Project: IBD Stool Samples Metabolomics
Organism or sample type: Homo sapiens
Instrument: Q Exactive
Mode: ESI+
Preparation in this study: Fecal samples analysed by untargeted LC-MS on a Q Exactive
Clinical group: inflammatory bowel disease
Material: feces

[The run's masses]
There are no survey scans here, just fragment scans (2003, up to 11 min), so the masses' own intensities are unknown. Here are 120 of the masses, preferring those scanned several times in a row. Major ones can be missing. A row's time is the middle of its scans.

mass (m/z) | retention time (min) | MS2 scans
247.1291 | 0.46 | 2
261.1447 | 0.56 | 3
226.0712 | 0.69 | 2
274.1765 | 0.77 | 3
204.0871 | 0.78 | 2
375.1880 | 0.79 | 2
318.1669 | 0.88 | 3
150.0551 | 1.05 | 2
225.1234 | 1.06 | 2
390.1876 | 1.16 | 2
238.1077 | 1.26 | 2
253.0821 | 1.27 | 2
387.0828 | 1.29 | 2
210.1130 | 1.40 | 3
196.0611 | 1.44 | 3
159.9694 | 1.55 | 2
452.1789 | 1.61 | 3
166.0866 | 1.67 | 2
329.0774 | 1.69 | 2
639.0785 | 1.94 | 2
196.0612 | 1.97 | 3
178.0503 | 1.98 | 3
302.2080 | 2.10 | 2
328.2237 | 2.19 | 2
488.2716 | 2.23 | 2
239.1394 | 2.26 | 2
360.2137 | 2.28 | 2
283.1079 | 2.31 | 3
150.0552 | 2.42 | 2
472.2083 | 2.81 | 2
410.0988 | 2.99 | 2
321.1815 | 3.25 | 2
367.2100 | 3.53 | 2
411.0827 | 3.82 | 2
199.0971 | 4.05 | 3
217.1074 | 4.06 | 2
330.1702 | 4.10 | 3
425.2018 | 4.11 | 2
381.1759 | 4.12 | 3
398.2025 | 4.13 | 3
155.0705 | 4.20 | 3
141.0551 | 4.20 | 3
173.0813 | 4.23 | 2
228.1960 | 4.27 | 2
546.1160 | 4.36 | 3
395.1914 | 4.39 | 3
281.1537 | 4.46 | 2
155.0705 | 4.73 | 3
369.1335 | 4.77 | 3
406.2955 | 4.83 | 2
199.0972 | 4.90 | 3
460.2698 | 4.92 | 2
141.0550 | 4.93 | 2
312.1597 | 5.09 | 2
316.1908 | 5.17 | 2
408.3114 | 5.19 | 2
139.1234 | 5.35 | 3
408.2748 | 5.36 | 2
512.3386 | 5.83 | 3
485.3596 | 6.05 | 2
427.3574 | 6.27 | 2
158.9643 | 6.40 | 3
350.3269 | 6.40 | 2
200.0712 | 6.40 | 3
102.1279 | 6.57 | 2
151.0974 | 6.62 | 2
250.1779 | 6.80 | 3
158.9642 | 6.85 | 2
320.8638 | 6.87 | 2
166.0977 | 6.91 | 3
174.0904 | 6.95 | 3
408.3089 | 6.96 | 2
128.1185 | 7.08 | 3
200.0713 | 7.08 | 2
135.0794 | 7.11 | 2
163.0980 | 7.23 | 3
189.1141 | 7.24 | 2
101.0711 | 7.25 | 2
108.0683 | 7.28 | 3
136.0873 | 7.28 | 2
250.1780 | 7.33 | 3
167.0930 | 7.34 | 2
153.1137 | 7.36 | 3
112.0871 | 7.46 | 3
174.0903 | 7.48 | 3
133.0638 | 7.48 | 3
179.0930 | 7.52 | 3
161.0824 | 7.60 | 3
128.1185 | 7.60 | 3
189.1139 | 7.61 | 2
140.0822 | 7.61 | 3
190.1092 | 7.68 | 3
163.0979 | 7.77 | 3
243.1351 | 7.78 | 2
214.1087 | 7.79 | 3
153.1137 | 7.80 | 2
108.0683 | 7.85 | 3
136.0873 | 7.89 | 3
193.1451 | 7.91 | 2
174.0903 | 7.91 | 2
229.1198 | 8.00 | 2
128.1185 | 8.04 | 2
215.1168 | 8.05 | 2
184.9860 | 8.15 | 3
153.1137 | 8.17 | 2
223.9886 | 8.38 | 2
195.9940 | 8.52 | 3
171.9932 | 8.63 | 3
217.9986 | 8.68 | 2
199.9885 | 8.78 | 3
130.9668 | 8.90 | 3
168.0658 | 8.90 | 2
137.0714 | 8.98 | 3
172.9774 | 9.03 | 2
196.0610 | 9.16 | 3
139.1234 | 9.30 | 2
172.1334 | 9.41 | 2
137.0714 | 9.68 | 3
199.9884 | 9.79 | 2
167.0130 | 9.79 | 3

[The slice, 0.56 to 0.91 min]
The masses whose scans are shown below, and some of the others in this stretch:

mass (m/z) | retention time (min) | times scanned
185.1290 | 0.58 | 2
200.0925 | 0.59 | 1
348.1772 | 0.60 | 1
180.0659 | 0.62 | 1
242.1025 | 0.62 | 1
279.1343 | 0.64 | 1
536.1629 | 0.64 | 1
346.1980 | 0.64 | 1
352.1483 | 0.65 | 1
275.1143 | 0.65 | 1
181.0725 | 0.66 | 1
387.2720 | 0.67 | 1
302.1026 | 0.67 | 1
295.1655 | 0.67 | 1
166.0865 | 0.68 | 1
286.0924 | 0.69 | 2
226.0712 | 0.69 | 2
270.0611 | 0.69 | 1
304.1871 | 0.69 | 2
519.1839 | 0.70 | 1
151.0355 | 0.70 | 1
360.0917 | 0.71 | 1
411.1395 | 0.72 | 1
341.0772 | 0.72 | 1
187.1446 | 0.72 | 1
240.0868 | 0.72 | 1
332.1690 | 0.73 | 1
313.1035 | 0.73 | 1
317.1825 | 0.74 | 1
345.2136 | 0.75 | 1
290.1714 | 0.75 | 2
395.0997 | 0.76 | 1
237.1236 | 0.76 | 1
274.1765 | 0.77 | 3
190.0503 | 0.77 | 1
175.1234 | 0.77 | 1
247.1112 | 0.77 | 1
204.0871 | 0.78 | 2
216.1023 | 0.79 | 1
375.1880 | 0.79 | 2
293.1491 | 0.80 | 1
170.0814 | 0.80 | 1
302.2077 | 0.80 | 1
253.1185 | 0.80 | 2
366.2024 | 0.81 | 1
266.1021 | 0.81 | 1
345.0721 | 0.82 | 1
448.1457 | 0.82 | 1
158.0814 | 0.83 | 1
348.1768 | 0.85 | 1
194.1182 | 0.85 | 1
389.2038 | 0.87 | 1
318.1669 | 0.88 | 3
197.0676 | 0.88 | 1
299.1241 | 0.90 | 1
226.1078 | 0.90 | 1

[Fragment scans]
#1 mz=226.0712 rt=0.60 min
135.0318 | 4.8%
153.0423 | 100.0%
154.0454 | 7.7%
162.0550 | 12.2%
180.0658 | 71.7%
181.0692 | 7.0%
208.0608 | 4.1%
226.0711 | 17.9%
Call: Ion C10H12NO5+, likely [M+H]+ of C10H11NO5; structure open. (p = 1.00). Likely class: Carboxylic acids and derivatives.
Fragment ions: 153.0423 C7H7NO3+•; 162.0550 C9H8NO2+ (loss of CH2O2 + H2O); 180.0658 C9H10NO3+ (loss of CH2O2); 208.0608 C10H10NO4+ (loss of H2O); 226.0711 C10H12NO5+ precursor

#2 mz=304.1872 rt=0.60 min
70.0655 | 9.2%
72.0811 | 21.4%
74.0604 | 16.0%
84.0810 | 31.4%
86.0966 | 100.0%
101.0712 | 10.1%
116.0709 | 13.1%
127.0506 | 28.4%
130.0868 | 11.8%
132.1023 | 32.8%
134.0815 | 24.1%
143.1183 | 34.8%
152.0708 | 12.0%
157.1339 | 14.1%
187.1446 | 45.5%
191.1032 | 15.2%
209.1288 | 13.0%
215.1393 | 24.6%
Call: Ion C13H26N3O5+, likely [M+H]+ of C13H25N3O5; structure open. (p = 0.97).
Fragment ions: 70.0655 C4H8N+; 72.0811 C4H10N+; 74.0604 C3H8NO+; 84.0810 C5H10N+; 86.0966 C5H12N+; 101.0712 C4H9N2O+; 116.0709 C5H10NO2+; 127.0506 C5H7N2O2+; 130.0868 C6H12NO2+; 132.1023 C6H14NO2+; 134.0815 C5H12NO3+; 143.1183 C7H15N2O+; 152.0708 C8H10NO2+; 157.1339 C8H17N2O+; 187.1446 C9H19N2O2+; 191.1032 C7H15N2O4+; 209.1288 C11H17N2O2+; 215.1393 C10H19N2O3+ (loss of C3H7NO2)

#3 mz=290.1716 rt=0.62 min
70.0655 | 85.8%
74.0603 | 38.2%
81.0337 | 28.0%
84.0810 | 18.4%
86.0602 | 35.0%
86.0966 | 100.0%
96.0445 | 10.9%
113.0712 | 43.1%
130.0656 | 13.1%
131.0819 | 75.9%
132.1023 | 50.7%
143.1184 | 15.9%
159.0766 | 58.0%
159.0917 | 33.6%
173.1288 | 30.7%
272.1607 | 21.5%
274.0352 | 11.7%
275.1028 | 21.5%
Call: Ion C12H24N3O5+, likely [M+H]+ of C12H23N3O5; structure open. (p = 0.97).
Fragment ions: 70.0655 C4H8N+; 74.0603 C3H8NO+; 81.0337 C5H5O+; 84.0810 C5H10N+; 86.0602 C4H8NO+; 86.0966 C5H12N+; 96.0445 C5H6NO+; 113.0712 C5H9N2O+; 130.0656 C9H8N+; 131.0819 C5H11N2O2+; 132.1023 C6H14NO2+; 143.1184 C7H15N2O+; 159.0766 C6H11N2O3+; 159.0917 C10H11N2+; 173.1288 C8H17N2O2+; 272.1607 C12H22N3O4+ (loss of H2O)

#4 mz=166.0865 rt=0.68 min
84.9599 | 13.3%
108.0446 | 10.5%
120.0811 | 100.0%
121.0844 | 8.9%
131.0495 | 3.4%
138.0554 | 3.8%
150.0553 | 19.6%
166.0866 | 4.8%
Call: Ion formula C9H12NO2+; adduct and structure open. (p = 1.00).
Fragment ions: 108.0446 C6H6NO+ (loss of C3H6O); 120.0811 C8H10N+ (loss of CH2O2); 150.0553 C8H8NO2+ (loss of CH4); 166.0866 C9H12NO2+ precursor

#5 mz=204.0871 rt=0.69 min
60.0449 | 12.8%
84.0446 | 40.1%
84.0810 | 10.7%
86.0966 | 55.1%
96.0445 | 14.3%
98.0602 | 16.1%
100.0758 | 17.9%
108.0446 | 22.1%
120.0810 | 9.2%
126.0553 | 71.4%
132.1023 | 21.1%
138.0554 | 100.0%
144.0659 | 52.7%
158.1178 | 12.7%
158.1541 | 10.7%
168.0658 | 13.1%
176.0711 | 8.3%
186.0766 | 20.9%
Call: Tentatively N-acetylglucosamine, CC(=O)NC1C(O)OC(CO)C(O)C1O or a related isomer (C8H15NO6, [M+H-H2O]+). (p = 0.58).
Candidates for C8H15NO6 [M+H-H2O]+, with the chance of each: N-acetylglucosamine, CC(=O)NC1C(O)OC(CO)C(O)C1O: 0.17; N-Acetyl-D-Mannosamine, CC(=O)NC(C=O)C(O)C(O)C(O)CO: 0.05; CC(=O)NC1C(O)C(O)OC(CO)C1O: 0.04; none of these: 0.74
Fragment ions: 60.0449 C2H6NO+; 84.0446 C4H6NO+; 84.0810 C5H10N+; 86.0966 C5H12N+; 96.0445 C5H6NO+; 98.0602 C5H8NO+; 100.0758 C5H10NO+; 108.0446 C6H6NO+; 126.0553 C6H8NO2+ (loss of C2H6O3); 132.1023 C6H14NO2+ (loss of C2O3); 138.0554 C7H8NO2+; 144.0659 C6H10NO3+ (loss of C2H4O2); 168.0658 C8H10NO3+ (loss of 2 H2O); 186.0766 C8H12NO4+ (loss of H2O)

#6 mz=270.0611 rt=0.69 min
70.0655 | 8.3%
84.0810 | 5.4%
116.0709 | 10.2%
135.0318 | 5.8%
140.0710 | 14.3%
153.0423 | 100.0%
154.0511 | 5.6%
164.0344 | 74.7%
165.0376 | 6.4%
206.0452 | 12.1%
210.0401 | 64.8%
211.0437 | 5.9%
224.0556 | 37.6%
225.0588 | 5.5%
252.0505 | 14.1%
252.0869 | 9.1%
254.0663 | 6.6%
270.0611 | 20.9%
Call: Ion C11H12NO7+, likely [M+H]+ of C11H11NO7; structure open. (p = 1.00).
Fragment ions: 70.0655 C4H8N+; 140.0710 C7H10NO2+; 153.0423 C7H7NO3+•; 154.0511 C7H8NO3+; 164.0344 C8H6NO3+; 206.0452 C10H8NO4+ (loss of CH2O2 + H2O); 210.0401 C9H8NO5+ (loss of C2H4O2); 224.0556 C10H10NO5+ (loss of CH2O2); 252.0505 C11H10NO6+ (loss of H2O); 270.0611 C11H12NO7+ precursor

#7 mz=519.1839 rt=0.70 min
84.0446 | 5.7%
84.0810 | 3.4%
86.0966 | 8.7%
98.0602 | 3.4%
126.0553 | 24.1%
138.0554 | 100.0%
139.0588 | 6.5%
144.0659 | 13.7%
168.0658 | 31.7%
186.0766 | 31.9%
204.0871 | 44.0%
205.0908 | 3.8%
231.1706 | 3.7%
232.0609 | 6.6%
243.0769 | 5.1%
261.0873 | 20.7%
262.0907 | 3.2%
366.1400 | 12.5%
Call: By mass alone: 168.0658 C8H10NO3+, 144.0659 C6H10NO3+, 138.0554 C7H8NO2+, 126.0553 C6H8NO2+, 86.0966 C5H12N+, 84.0446 C4H6NO+.

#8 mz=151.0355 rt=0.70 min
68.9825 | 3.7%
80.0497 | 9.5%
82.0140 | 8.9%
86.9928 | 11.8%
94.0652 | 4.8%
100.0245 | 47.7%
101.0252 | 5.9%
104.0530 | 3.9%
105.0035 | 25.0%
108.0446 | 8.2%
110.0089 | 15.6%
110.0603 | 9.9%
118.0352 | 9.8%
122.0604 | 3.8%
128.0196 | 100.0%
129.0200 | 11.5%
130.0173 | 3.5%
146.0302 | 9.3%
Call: Likely magnesium adduct ion: MgC5H7N2O2+. (p = 0.79)

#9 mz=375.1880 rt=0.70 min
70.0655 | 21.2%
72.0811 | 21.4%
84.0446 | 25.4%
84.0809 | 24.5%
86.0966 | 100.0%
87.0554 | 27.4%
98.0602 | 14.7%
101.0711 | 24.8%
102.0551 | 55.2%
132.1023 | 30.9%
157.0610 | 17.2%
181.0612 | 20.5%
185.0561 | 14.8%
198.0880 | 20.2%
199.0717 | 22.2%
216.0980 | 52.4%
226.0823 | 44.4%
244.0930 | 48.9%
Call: Tentatively Asn-Glu-Ile, CCC(C)C(NC(=O)C(CCC(=O)O)NC(=O)C(N)CC(N)=O)C(=O)O or a related isomer (C15H26N4O7, [M+H]+). (p = 0.52).
Candidates for C15H26N4O7 [M+H]+, with the chance of each: Asn-Glu-Ile, CCC(C)C(NC(=O)C(CCC(=O)O)NC(=O)C(N)CC(N)=O)C(=O)O: 0.34; Asn-Glu-Leu, CC(C)CC(NC(=O)C(CCC(=O)O)NC(=O)C(N)CC(N)=O)C(=O)O: 0.03; none of these: 0.63
Fragment ions: 70.0655 C4H8N+; 72.0811 C4H10N+; 84.0446 C4H6NO+; 84.0809 C5H10N+; 86.0966 C5H12N+; 87.0554 C3H7N2O+; 98.0602 C5H8NO+; 101.0711 C4H9N2O+; 102.0551 C4H8NO2+; 132.1023 C6H14NO2+; 157.0610 C6H9N2O3+; 181.0612 C8H9N2O3+; 185.0561 C7H9N2O4+; 198.0880 C8H12N3O3+; 199.0717 C8H11N2O4+; 216.0980 C8H14N3O4+; 226.0823 C9H12N3O4+; 244.0930 C9H14N3O5+

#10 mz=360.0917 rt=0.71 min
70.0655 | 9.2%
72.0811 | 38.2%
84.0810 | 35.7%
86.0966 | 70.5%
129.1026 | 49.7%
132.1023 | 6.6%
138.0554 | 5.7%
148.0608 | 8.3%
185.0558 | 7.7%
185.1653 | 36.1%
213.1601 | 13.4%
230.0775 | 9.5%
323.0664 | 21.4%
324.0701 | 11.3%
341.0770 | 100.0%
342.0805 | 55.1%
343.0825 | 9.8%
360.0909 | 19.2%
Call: Mass differences fit H2O to 342.0805, 2 H2O to 324.0701. By mass alone: 148.0608 C5H10NO4+, 138.0554 C7H8NO2+, 132.1023 C6H14NO2+, 129.1026 C6H13N2O+, 86.0966 C5H12N+, 84.0810 C5H10N+, 72.0811 C4H10N+, 70.0655 C4H8N+.

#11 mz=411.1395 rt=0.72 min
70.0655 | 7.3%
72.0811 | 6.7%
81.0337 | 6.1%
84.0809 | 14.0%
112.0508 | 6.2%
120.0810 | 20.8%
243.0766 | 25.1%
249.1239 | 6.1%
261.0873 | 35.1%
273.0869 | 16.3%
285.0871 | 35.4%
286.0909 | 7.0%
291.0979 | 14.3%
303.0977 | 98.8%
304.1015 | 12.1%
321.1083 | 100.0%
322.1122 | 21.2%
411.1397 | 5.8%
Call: By mass alone: 120.0810 C8H10N+, 112.0508 C4H6N3O+, 84.0809 C5H10N+, 81.0337 C5H5O+, 72.0811 C4H10N+, 70.0655 C4H8N+.

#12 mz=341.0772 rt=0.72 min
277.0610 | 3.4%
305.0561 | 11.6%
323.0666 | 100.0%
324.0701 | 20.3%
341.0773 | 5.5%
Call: Best ion formula, uncertain: C17H13N2O6+. (p = 0.60).
Candidates for C17H12N2O6 [M+H]+, with the chance of each: Nc1[nH]c(=O)c(C(=O)O)c(-c2c(O)ccc3ccccc23)c1C(=O)O: 0.06; O=C(O)c1cccc(Nc2c(Nc3ccccc3O)c(=O)c2=O)c1O: 0.05; none of these: 0.89
Fragment ions: 305.0561 C17H9N2O4+ (loss of 2 H2O); 323.0666 C17H11N2O5+ (loss of H2O); 341.0773 C17H13N2O6+ precursor

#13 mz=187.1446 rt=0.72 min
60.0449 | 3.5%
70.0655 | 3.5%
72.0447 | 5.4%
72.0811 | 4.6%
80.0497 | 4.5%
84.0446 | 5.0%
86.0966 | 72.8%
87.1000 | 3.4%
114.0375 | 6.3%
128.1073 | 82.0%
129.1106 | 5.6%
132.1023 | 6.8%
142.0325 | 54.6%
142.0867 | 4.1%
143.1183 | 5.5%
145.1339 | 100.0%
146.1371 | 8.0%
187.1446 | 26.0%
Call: Level 3: C9H18N2O2 | [M+H]+ | N-(5-acetamidopentyl)acetamide or isomer | CC(=O)NCCCCCNC(C)=O.
Fragment ions: 60.0449 C2H6NO+; 72.0447 C3H6NO+; 86.0966 C5H12N+; 128.1073 C7H14NO+ (loss of C2H5NO); 145.1339 C7H17N2O+ (loss of C2H2O); 187.1446 C9H19N2O2+ precursor

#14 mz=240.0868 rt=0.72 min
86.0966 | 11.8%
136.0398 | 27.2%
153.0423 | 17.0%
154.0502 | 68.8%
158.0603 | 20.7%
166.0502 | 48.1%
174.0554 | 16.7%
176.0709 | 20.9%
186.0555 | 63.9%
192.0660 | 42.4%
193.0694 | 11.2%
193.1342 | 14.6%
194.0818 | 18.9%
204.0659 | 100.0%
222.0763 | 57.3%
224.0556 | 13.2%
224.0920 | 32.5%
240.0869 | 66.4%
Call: Ion formula C11H14NO5+; adduct and structure open. (p = 1.00).
Fragment ions: 136.0398 C7H6NO2+; 153.0423 C7H7NO3+•; 154.0502 C7H8NO3+ (loss of C4H6O2); 158.0603 C10H8NO+; 166.0502 C8H8NO3+ (loss of C3H6O2); 174.0554 C10H8NO2+; 176.0709 C10H10NO2+ (loss of CH2O2 + H2O); 186.0555 C11H8NO2+ (loss of 3 H2O); 192.0660 C10H10NO3+ (loss of CH4O2); 194.0818 C10H12NO3+ (loss of CH2O2); 204.0659 C11H10NO3+ (loss of 2 H2O); 222.0763 C11H12NO4+ (loss of H2O); 224.0556 C10H10NO5+ (loss of CH4); 240.0869 C11H14NO5+ precursor

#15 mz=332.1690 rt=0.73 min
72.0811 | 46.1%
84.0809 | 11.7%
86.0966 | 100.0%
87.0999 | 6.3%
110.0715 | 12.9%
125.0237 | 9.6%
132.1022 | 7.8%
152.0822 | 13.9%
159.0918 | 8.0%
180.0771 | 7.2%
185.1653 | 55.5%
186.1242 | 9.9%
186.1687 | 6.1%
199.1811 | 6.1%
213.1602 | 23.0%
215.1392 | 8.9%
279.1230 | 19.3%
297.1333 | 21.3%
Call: Mass differences fit H2O + NH3 to 297.1333. By mass alone: 159.0918 C10H11N2+, 152.0822 C7H10N3O+, 132.1022 C6H14NO2+, 125.0237 C6H5O3+, 110.0715 C5H8N3+, 86.0966 C5H12N+, 84.0809 C5H10N+, 72.0811 C4H10N+.

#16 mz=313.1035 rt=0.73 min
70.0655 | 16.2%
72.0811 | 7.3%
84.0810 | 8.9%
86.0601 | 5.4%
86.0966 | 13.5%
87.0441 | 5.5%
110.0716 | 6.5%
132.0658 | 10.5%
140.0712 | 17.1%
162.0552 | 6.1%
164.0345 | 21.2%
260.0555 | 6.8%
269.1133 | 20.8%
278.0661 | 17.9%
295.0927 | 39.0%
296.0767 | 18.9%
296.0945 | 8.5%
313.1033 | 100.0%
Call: Ion C13H17N2O7+, likely [M+H]+ of C13H16N2O7; structure open. (p = 0.84).
Fragment ions: 70.0655 C4H8N+; 72.0811 C4H10N+; 84.0810 C5H10N+; 86.0601 C4H8NO+; 86.0966 C5H12N+; 87.0441 C4H7O2+; 132.0658 C5H10NO3+; 140.0712 C7H10NO2+; 162.0552 C9H8NO2+; 164.0345 C8H6NO3+; 260.0555 C13H10NO5+ (loss of 2 H2O + NH3); 269.1133 C12H17N2O5+ (loss of CO2); 278.0661 C13H12NO6+ (loss of H2O + NH3); 295.0927 C13H15N2O6+ (loss of H2O); 296.0767 C13H14NO7+ (loss of NH3); 313.1033 C13H17N2O7+ precursor

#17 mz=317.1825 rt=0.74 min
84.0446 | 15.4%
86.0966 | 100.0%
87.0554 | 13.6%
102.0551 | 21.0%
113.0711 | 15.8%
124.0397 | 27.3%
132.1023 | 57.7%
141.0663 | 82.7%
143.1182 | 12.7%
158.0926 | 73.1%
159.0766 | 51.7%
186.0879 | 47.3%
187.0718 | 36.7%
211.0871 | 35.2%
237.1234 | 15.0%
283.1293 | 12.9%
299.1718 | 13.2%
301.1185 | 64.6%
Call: Ion C13H25N4O5+, likely [M+H]+ of C13H24N4O5; structure open. (p = 0.99).
Candidates for C13H24N4O5 [M+H]+, with the chance of each: Asn-Ala-Ile, CCC(C)C(NC(=O)C(C)NC(=O)C(N)CC(N)=O)C(=O)O: 0.11; Asn-Ala-Leu, CC(C)CC(NC(=O)C(C)NC(=O)C(N)CC(N)=O)C(=O)O: 0.11; none of these: 0.78
Fragment ions: 84.0446 C4H6NO+; 86.0966 C5H12N+; 87.0554 C3H7N2O+; 102.0551 C4H8NO2+; 113.0711 C5H9N2O+; 124.0397 C6H6NO2+; 132.1023 C6H14NO2+; 141.0663 C6H9N2O2+; 143.1182 C7H15N2O+; 158.0926 C6H12N3O2+; 159.0766 C6H11N2O3+; 186.0879 C7H12N3O3+; 187.0718 C7H11N2O4+; 237.1234 C12H17N2O3+; 299.1718 C13H23N4O4+ (loss of H2O)

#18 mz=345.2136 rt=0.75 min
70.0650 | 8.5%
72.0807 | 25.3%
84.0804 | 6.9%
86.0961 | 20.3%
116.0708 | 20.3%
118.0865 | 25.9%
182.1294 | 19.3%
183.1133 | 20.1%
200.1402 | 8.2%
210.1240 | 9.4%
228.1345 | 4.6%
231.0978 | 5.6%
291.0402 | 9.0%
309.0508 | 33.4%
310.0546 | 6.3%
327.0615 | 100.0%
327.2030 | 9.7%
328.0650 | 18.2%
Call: Ion formula C15H29N4O5+; adduct and structure open. A better scan would help confirm this.

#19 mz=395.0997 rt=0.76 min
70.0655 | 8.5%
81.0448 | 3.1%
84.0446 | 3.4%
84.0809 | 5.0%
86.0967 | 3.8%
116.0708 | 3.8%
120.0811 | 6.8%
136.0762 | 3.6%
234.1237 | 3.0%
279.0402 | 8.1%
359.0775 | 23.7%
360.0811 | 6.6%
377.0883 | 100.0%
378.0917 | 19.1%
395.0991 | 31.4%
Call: Best ion formula, uncertain: C19H15N4O6+. (p = 0.58).
Fragment ions: 359.0775 C19H11N4O4+ (loss of 2 H2O); 377.0883 C19H13N4O5+ (loss of H2O); 395.0991 C19H15N4O6+ precursor

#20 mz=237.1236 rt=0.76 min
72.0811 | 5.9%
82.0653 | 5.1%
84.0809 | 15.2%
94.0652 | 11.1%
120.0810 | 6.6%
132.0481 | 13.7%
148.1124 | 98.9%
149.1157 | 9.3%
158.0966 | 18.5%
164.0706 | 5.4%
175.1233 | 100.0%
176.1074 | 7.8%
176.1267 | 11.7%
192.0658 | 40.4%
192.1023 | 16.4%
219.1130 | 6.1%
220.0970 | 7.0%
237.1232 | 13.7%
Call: Ion formula C12H17N2O3+; adduct and structure open. (p = 0.98).
Fragment ions: 72.0811 C4H10N+; 82.0653 C5H8N+; 84.0809 C5H10N+; 94.0652 C6H8N+; 120.0810 C8H10N+; 148.1124 C10H14N+ (loss of C2H3NO3); 158.0966 C11H12N+ (loss of CH5NO3); 164.0706 C9H10NO2+ (loss of C3H7NO); 175.1233 C11H15N2+ (loss of CH2O3); 176.1074 C11H14NO+ (loss of CH3NO2); 192.0658 C10H10NO3+ (loss of C2H7N); 192.1023 C11H14NO2+ (loss of CH3NO); 219.1130 C12H15N2O2+ (loss of H2O); 220.0970 C12H14NO3+ (loss of NH3); 237.1232 C12H17N2O3+ precursor

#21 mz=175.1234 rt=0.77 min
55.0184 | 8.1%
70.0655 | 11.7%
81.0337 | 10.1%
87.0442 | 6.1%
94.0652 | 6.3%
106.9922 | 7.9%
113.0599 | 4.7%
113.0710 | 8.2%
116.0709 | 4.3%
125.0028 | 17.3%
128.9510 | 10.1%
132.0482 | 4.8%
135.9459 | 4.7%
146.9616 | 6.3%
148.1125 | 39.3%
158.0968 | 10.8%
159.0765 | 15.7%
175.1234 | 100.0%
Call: Ion formula C11H15N2+; adduct and structure open. Possibly formed in the source.

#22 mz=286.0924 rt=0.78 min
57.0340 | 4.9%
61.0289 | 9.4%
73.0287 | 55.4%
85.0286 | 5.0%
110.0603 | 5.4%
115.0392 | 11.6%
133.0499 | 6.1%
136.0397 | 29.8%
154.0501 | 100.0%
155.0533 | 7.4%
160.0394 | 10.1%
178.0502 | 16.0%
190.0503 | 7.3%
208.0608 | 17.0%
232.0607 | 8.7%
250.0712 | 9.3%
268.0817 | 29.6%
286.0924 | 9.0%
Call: Ion C12H16NO7+, likely [M+H]+ of C12H15NO7; structure open. (p = 0.99).
Candidates for C12H15NO7 [M+H]+, with the chance of each: O=C(O)c1ccc(O)c(NC2OCC(O)C(O)C2O)c1 (in silico): 0.12; none of these: 0.88
Fragment ions: 57.0340 C3H5O+; 61.0289 C2H5O2+; 73.0287 C3H5O2+; 85.0286 C4H5O2+; 110.0603 C6H8NO+; 115.0392 C5H7O3+; 133.0499 C5H9O4+; 136.0397 C7H6NO2+; 154.0501 C7H8NO3+; 160.0394 C9H6NO2+; 178.0502 C9H8NO3+; 190.0503 C10H8NO3+; 208.0608 C10H10NO4+ (loss of C2H6O3); 232.0607 C12H10NO4+ (loss of 3 H2O); 250.0712 C12H12NO5+ (loss of 2 H2O); 268.0817 C12H14NO6+ (loss of H2O); 286.0924 C12H16NO7+ precursor

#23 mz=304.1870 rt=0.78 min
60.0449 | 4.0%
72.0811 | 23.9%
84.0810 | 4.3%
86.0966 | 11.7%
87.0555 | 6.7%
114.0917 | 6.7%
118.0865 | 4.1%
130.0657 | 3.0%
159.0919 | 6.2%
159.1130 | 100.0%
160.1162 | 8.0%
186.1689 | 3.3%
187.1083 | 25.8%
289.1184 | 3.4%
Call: Tentatively Ser-Val-Val, CC(C)C(NC(=O)C(NC(=O)C(N)CO)C(C)C)C(=O)O or a related isomer (C13H25N3O5, [M+H]+). (p = 0.64).
Fragment ions: 60.0449 C2H6NO+; 72.0811 C4H10N+; 84.0810 C5H10N+; 86.0966 C5H12N+; 87.0555 C3H7N2O+; 114.0917 C6H12NO+; 118.0865 C5H12NO2+; 159.0919 C10H11N2+; 159.1130 C7H15N2O2+; 187.1083 C8H15N2O3+

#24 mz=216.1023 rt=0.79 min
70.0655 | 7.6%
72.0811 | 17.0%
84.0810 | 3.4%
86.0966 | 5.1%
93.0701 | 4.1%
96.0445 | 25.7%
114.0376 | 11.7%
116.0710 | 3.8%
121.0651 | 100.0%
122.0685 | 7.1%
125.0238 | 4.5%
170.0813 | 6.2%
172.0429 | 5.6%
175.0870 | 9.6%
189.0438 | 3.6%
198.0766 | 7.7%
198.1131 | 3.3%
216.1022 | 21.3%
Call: Ion formula C13H14NO2+; adduct and structure open. (p = 1.00).
Fragment ions: 70.0655 C4H8N+; 93.0701 C7H9+; 96.0445 C5H6NO+; 121.0651 C8H9O+ (loss of C5H5NO); 216.1022 C13H14NO2+ precursor

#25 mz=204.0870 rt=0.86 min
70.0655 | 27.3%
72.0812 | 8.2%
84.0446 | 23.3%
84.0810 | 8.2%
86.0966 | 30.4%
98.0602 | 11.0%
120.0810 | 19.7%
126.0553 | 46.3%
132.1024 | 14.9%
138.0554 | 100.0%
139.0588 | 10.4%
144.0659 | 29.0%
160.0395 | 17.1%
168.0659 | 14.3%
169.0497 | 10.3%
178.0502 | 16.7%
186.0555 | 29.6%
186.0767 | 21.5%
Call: Tentatively N-acetylglucosamine, CC(=O)NC1C(O)OC(CO)C(O)C1O or a related isomer (C8H15NO6, [M+H-H2O]+). (p = 0.58).
Candidates for C8H15NO6 [M+H-H2O]+, with the chance of each: N-acetylglucosamine, CC(=O)NC1C(O)OC(CO)C(O)C1O: 0.17; N-Acetyl-D-Mannosamine, CC(=O)NC(C=O)C(O)C(O)C(O)CO: 0.05; CC(=O)NC1C(O)C(O)OC(CO)C1O: 0.04; none of these: 0.74
Fragment ions: 70.0655 C4H8N+; 72.0812 C4H10N+; 84.0446 C4H6NO+; 84.0810 C5H10N+; 86.0966 C5H12N+; 98.0602 C5H8NO+; 126.0553 C6H8NO2+ (loss of C2H6O3); 132.1024 C6H14NO2+ (loss of C2O3); 138.0554 C7H8NO2+; 144.0659 C6H10NO3+ (loss of C2H4O2); 168.0659 C8H10NO3+ (loss of 2 H2O); 169.0497 C8H9O4+ (loss of H2O + NH3); 186.0767 C8H12NO4+ (loss of H2O)

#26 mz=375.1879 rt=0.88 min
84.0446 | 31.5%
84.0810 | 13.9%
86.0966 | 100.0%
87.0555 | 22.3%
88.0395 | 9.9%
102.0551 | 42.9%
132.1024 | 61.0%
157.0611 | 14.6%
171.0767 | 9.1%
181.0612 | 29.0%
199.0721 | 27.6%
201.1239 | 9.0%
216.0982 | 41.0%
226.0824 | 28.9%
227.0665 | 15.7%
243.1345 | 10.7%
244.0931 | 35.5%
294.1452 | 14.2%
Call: Ion C15H27N4O7+, likely [M+H]+ of C15H26N4O7; structure open. (p = 1.00).
Candidates for C15H26N4O7 [M+H]+, with the chance of each: Asn-Glu-Ile, CCC(C)C(NC(=O)C(CCC(=O)O)NC(=O)C(N)CC(N)=O)C(=O)O: 0.09; Asn-Glu-Leu, CC(C)CC(NC(=O)C(CCC(=O)O)NC(=O)C(N)CC(N)=O)C(=O)O: 0.06; none of these: 0.85
Fragment ions: 84.0446 C4H6NO+; 84.0810 C5H10N+; 86.0966 C5H12N+; 87.0555 C3H7N2O+; 88.0395 C3H6NO2+; 102.0551 C4H8NO2+; 132.1024 C6H14NO2+; 157.0611 C6H9N2O3+; 171.0767 C7H11N2O3+; 181.0612 C8H9N2O3+; 199.0721 C8H11N2O4+; 201.1239 C9H17N2O3+; 216.0982 C8H14N3O4+; 226.0824 C9H12N3O4+; 227.0665 C9H11N2O5+; 243.1345 C11H19N2O4+; 244.0931 C9H14N3O5+; 294.1452 C14H20N3O4+

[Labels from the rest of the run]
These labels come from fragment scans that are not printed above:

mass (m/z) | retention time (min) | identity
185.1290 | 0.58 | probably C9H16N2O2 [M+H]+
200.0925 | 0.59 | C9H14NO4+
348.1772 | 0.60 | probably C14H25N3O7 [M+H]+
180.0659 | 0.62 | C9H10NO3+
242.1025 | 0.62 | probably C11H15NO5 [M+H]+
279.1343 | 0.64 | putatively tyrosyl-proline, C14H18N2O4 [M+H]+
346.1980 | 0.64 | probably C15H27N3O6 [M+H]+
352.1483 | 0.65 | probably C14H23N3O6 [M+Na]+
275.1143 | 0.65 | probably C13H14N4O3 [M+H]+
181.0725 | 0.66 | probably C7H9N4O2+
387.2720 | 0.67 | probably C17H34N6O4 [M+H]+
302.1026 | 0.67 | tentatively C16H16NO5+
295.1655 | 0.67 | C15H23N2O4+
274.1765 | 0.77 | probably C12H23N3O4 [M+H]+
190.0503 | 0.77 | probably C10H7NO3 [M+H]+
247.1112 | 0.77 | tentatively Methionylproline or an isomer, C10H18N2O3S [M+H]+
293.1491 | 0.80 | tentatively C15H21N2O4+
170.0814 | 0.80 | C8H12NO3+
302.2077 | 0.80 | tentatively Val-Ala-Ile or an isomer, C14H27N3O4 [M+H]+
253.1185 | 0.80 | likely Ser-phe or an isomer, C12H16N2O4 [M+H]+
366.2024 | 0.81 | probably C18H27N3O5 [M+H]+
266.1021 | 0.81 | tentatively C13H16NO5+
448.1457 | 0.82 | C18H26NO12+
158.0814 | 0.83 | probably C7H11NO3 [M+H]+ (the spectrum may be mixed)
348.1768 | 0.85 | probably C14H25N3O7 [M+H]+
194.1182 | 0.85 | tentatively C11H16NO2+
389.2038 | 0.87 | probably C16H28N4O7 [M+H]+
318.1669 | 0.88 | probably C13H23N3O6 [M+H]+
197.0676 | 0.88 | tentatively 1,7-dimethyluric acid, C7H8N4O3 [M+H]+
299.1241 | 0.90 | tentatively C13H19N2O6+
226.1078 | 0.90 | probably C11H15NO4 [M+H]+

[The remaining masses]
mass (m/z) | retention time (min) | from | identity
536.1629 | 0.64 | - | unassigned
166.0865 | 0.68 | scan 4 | C9H12NO2+
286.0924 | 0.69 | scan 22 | probably C12H15NO7 [M+H]+
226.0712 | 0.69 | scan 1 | probably C10H11NO5 [M+H]+
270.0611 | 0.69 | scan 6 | probably C11H11NO7 [M+H]+
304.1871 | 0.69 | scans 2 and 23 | tentatively Ser-Val-Val or an isomer, C13H25N3O5 [M+H]+
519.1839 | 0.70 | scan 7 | unassigned
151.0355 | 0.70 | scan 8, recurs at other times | probably a magnesium adduct ion (perhaps background, or a peak's tail)
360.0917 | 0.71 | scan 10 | unassigned
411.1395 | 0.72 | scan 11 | unassigned
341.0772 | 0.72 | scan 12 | tentatively C17H13N2O6+
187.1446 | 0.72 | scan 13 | tentatively N-(5-acetamidopentyl)acetamide or an isomer, C9H18N2O2 [M+H]+
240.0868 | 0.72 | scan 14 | C11H14NO5+
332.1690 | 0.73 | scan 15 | unassigned
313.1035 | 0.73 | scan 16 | probably C13H16N2O7 [M+H]+
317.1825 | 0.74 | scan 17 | probably C13H24N4O5 [M+H]+
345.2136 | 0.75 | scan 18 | probably C15H29N4O5+
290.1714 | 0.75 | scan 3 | probably C12H23N3O5 [M+H]+
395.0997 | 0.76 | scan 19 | tentatively C19H15N4O6+
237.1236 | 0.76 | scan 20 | C12H17N2O3+
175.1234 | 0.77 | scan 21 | probably C11H15N2+
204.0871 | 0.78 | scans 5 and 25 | tentatively N-acetylglucosamine or an isomer, C8H15NO6 [M+H-H2O]+
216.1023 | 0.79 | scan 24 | C13H14NO2+
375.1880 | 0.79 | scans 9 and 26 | tentatively Asn-Glu-Ile or an isomer, C15H26N4O7 [M+H]+
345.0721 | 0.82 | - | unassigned